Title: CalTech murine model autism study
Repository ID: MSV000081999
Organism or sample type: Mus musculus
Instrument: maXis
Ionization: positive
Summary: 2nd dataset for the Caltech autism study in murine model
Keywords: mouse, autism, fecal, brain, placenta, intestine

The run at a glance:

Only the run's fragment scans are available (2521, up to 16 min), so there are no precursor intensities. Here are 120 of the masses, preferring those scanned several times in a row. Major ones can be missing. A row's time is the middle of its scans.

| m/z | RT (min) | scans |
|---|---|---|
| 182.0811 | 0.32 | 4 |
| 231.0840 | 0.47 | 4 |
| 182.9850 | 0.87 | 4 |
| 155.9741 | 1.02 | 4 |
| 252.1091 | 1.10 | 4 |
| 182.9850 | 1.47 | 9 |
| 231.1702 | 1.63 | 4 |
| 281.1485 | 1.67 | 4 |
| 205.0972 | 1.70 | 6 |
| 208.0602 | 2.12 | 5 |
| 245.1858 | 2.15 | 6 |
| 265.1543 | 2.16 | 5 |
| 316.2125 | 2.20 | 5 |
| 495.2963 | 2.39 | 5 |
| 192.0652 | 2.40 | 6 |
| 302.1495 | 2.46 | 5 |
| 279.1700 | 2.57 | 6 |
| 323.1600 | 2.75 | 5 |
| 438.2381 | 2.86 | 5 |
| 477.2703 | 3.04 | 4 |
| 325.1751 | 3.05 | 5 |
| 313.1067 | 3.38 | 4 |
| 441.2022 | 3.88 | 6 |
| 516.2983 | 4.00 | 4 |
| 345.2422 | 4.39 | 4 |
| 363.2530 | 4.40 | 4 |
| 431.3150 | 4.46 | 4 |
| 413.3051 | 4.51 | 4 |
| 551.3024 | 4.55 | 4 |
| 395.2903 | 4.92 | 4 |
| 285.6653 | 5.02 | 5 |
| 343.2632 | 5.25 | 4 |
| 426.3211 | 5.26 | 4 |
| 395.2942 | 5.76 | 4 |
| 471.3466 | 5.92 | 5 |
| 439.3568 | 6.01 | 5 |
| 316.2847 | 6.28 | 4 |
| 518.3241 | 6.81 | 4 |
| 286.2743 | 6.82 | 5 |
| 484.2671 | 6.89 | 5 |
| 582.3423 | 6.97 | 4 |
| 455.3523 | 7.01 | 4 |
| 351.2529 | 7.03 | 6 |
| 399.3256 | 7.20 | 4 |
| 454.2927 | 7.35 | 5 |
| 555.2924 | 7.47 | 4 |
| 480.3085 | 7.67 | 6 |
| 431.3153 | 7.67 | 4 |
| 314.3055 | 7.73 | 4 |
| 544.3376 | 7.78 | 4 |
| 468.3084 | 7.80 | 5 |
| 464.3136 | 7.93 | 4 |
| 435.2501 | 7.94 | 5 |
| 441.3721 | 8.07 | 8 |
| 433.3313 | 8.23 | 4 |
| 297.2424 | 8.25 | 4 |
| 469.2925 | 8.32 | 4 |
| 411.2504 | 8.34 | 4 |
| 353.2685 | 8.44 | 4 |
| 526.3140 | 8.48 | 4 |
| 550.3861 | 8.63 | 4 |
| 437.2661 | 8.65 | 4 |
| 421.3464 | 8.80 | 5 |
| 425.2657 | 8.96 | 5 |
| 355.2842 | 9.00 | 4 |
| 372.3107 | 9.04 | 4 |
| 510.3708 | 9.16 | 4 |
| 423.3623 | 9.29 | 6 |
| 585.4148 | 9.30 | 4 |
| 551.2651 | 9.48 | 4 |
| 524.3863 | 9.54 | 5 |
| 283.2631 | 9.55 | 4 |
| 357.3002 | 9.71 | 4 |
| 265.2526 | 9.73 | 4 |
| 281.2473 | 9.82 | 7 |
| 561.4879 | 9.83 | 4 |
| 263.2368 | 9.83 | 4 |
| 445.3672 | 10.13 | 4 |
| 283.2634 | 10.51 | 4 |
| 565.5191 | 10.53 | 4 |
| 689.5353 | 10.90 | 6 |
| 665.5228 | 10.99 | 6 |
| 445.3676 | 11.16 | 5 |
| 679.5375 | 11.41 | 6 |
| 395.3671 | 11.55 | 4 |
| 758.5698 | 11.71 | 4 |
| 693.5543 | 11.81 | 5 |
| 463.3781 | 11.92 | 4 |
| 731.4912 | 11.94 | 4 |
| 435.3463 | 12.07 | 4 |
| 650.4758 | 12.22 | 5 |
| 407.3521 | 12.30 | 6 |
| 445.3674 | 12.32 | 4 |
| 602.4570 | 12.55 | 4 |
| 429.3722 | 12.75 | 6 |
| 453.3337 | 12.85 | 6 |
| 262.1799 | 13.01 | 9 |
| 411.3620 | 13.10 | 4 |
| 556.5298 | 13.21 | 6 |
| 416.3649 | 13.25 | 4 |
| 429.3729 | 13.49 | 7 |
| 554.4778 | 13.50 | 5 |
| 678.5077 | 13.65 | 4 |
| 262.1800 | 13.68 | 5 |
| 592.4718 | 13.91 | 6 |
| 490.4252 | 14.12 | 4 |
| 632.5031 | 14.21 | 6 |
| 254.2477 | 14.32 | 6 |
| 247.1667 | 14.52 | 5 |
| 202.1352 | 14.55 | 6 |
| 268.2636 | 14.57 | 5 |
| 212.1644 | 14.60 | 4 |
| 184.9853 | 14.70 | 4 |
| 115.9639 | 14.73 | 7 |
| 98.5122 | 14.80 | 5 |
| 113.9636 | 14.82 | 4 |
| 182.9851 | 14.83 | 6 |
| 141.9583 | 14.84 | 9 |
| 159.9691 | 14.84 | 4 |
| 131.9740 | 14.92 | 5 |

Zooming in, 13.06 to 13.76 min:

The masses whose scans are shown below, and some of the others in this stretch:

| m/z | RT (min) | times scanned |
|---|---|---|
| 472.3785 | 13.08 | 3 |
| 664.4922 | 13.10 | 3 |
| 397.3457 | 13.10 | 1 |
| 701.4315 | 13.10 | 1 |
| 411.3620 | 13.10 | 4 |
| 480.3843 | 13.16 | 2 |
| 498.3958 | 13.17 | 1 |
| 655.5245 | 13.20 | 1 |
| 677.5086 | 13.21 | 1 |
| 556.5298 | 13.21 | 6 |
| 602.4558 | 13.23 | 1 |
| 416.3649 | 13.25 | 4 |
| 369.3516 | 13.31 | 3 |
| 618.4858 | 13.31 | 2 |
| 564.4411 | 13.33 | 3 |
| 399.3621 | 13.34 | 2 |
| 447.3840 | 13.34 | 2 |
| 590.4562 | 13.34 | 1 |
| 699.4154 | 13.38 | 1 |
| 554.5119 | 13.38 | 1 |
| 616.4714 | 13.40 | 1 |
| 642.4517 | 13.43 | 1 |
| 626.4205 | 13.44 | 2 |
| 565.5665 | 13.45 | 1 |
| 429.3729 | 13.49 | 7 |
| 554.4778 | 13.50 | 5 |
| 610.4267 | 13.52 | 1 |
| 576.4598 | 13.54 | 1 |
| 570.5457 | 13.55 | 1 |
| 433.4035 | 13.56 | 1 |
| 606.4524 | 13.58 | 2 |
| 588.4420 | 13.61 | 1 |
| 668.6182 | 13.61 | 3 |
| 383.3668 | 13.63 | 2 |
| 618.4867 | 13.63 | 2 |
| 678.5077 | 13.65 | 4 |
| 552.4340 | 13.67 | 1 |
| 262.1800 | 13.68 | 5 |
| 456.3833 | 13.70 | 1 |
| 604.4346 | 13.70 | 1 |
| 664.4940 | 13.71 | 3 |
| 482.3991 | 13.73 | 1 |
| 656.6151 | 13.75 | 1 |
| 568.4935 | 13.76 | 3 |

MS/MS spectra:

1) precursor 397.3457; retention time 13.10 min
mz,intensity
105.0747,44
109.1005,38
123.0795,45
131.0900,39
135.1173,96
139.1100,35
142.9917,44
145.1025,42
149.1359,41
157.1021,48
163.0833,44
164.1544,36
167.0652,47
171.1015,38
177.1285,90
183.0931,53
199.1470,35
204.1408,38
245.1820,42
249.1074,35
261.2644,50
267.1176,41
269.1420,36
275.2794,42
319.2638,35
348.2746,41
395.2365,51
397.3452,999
Tentative composition C28H45O+.

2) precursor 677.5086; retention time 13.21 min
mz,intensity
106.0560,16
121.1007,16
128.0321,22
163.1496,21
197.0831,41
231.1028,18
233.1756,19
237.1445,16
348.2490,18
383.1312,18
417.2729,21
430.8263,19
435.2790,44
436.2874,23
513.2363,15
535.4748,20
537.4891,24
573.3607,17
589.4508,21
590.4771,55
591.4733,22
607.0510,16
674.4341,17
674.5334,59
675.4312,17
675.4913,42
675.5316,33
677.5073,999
Tentative composition C37H70N2NaO7+. Another ion of the same compound would help confirm this.

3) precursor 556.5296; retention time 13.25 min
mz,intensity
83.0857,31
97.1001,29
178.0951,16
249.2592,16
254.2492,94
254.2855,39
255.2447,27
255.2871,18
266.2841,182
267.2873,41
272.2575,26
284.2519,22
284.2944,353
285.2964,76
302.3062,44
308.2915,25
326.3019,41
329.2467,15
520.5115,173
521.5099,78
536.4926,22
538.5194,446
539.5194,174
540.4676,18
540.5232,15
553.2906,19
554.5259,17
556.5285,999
Tentatively the lipid Cer 34:0;O3 (C34H69NO4, [M+H]+). This scan alone may not settle the call.
Peak formulas, by exact mass:
- m/z 83.0857 C6H11+
- m/z 97.1001 C7H13+
- m/z 266.2841 C18H36N+
- m/z 272.2575 C16H34NO2+
- m/z 284.2944 C18H38NO+
- m/z 538.5194 C34H68NO3+ loss of H2O
- m/z 556.5285 precursor

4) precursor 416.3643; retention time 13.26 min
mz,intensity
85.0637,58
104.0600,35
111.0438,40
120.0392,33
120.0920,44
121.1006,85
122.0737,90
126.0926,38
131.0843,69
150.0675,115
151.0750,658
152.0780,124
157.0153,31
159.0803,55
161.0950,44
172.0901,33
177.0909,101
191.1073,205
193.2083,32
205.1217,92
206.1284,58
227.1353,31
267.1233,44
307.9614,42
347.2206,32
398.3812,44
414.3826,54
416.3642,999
By mass alone: 121.1006 C9H13+, 111.0438 C6H7O2+.

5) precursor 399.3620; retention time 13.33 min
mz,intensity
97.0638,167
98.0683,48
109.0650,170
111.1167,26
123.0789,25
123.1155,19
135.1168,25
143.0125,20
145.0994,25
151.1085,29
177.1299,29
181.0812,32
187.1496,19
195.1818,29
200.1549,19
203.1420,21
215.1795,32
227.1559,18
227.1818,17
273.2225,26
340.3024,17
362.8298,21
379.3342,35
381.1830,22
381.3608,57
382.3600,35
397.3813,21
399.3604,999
Ion formula C28H47O+; adduct and structure open.

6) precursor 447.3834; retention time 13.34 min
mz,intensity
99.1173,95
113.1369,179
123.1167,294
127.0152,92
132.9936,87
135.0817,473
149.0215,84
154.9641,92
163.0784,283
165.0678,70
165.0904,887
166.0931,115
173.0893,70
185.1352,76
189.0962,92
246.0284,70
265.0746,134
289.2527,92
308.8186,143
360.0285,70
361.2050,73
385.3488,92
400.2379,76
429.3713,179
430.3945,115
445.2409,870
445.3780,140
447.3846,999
Likely formula C29H50O3 ([M+H]+, ion C29H51O3+).

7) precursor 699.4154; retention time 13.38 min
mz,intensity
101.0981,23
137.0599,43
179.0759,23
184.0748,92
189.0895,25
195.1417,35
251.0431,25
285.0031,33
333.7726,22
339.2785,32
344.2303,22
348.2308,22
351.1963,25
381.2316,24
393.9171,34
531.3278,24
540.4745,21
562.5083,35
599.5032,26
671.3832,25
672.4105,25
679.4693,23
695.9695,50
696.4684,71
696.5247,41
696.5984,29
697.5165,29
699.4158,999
Mass differences fit C2H4 to 671.3832. By mass alone: 137.0599 C8H9O2+.

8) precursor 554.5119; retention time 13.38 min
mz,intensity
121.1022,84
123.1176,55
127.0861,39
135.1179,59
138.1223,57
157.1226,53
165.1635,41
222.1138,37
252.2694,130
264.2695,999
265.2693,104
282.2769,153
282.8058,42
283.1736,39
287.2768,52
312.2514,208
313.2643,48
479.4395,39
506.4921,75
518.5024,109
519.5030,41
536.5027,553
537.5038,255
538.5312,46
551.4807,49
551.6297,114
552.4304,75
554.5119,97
Ion formula C34H68NO4+; adduct and structure open. This scan alone may not settle the call.

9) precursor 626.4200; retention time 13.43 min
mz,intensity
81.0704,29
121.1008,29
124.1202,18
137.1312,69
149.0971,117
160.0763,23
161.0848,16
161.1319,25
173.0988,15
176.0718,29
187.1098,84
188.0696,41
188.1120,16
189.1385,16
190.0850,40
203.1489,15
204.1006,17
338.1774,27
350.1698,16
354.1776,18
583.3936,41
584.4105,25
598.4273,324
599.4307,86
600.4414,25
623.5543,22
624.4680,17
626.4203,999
By mass alone: 161.1319 C12H17+, 121.1008 C9H13+, 81.0704 C6H9+.

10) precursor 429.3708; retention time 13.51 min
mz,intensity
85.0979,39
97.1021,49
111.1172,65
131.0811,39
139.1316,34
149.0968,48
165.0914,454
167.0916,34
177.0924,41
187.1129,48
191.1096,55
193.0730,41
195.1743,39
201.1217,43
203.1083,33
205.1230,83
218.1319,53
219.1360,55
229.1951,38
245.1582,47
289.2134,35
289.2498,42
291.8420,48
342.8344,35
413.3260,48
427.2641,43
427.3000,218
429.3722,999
Ion formula C29H49O2+; adduct and structure open. This scan alone may not settle the call.

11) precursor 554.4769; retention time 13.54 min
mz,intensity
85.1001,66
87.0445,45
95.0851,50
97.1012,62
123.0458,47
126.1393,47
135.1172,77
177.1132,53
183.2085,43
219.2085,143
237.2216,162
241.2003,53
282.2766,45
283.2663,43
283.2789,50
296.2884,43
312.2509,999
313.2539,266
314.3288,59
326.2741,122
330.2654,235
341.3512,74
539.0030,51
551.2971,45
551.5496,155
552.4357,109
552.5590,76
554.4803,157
Tentative composition C33H64NO5+.

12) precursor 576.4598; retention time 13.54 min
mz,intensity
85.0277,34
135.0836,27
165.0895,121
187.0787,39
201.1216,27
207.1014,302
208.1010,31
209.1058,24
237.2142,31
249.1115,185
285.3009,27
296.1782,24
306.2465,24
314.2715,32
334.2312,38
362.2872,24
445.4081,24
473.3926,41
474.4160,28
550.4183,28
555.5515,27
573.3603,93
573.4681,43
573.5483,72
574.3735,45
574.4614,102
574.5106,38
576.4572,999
Ion formula C33H63NNaO5+; adduct and structure open. Another ion of the same compound would help confirm this.

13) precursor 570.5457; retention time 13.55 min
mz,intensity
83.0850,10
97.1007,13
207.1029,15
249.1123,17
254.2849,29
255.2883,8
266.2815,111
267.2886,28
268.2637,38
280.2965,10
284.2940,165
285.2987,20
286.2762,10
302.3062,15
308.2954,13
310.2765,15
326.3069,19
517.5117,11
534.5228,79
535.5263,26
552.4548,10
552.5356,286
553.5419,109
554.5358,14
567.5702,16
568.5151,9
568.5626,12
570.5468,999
Tentatively the lipid Cer 35:0;O3 (C35H71NO4, [M+H]+).
Peak formulas, by exact mass:
- m/z 97.1007 C7H13+
- m/z 268.2637 C17H34NO+
- m/z 284.2940 C18H38NO+
- m/z 308.2954 C20H38NO+
- m/z 534.5228 C35H68NO2+ loss of 2 H2O
- m/z 552.5356 C35H70NO3+ loss of H2O
- m/z 570.5468 precursor

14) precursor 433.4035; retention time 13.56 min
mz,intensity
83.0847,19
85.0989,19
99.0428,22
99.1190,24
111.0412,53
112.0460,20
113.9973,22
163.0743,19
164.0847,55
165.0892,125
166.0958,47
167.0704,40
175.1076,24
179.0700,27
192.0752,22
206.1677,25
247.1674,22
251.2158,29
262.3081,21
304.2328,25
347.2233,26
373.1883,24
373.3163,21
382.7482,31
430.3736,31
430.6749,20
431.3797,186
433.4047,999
By mass alone: 167.0704 C9H11O3+, 83.0847 C6H11+.

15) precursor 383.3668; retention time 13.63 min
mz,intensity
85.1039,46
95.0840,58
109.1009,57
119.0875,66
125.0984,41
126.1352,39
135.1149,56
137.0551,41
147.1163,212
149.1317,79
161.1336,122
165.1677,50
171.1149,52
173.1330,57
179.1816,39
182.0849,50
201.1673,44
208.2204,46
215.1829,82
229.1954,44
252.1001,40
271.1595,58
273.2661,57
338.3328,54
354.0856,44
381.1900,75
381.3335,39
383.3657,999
Ion formula C28H47+; adduct and structure open.

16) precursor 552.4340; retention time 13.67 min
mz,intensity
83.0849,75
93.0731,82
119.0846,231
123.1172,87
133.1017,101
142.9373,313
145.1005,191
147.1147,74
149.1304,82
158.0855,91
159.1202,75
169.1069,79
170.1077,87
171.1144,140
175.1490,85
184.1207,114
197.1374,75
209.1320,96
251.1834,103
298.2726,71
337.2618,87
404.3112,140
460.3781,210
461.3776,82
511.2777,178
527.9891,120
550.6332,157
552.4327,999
By mass alone: 145.1005 C11H13+, 123.1172 C9H15+, 83.0849 C6H11+.

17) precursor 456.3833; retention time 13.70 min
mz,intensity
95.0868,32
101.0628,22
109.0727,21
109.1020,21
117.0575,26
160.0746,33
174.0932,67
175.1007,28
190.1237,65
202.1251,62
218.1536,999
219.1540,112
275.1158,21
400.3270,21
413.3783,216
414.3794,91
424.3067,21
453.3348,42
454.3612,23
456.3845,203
Mass differences fit HNCO to 413.3783. Tentative formulas, best first: C30H50NO2+ 0.47.

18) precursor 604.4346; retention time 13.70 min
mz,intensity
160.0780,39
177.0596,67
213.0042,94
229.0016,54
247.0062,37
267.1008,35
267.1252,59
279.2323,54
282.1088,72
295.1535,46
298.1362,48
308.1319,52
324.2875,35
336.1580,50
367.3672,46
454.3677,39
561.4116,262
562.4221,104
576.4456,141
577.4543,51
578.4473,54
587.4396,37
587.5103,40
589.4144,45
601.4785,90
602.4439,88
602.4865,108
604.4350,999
Mass differences fit C2H2O to 562.4221.

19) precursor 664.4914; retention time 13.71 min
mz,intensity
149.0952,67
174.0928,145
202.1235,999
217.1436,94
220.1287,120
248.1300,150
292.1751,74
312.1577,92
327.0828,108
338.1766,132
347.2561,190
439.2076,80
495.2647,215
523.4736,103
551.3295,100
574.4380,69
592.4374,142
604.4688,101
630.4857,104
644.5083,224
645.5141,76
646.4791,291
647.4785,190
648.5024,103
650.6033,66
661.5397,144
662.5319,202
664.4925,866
Tentative composition C35H71NO8P+. This scan alone may not settle the call.

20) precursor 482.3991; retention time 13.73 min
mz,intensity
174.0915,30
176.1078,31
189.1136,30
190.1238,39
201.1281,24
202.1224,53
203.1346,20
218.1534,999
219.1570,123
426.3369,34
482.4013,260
Tentative formulas, best first: C32H52NO2+ 0.81. Top candidate: [M+H]+ of C32H51NO2. Assuming C32H52NO2+: assigned ions: 218.1534 C14H20NO+, 202.1224 C13H16NO+.

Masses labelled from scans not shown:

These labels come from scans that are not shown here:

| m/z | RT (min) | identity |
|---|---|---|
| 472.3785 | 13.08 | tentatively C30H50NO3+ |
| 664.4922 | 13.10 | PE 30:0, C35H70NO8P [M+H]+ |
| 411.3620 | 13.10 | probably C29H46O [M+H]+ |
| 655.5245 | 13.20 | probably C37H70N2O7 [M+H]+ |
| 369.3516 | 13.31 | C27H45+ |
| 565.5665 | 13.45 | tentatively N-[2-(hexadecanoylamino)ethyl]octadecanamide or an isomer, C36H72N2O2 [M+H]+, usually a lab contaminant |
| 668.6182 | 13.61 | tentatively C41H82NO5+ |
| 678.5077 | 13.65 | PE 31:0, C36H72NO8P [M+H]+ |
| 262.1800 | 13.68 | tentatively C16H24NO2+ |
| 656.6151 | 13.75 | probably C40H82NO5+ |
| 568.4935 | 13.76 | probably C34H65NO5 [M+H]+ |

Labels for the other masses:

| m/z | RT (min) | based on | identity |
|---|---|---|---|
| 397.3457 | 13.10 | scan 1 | tentatively C28H45O+ |
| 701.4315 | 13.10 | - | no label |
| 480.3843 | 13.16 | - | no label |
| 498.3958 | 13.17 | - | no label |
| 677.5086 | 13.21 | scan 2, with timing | probably [M+Na]+ of the molecule that gives 655.5245 (C37H70N2O7) |
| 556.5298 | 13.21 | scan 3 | tentatively Cer 34:0;O3, C34H69NO4 [M+H]+ |
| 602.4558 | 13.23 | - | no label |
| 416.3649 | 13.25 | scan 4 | no label |
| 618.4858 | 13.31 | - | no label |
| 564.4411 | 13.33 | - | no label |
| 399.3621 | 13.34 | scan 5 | probably C28H47O+ |
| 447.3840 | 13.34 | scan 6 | probably C29H50O3 [M+H]+ |
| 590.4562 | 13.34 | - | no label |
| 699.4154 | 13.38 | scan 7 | no label |
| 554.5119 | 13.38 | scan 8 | probably C34H68NO4+ |
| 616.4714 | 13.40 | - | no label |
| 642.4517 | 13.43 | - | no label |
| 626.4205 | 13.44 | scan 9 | no label |
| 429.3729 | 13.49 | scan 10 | probably C29H49O2+ |
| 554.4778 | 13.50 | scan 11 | tentatively C33H64NO5+ |
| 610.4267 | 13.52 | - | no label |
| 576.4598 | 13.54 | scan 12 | probably C33H63NNaO5+ |
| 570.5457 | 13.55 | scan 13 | tentatively Cer 35:0;O3, C35H71NO4 [M+H]+ |
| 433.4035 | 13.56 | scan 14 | no label |
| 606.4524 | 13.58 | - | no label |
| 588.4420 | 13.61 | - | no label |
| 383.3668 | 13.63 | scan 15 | probably C28H47+ |
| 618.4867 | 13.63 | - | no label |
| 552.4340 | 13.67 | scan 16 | no label |
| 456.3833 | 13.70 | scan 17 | no label |
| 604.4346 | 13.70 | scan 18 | no label |
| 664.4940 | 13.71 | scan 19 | tentatively C35H71NO8P+ |
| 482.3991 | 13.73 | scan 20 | no label |

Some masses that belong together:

- At 13.20 min, 2 masses probably come from one molecule, C37H70N2O7: 655.5245 [M+H]+ and 677.5086 [M+Na]+.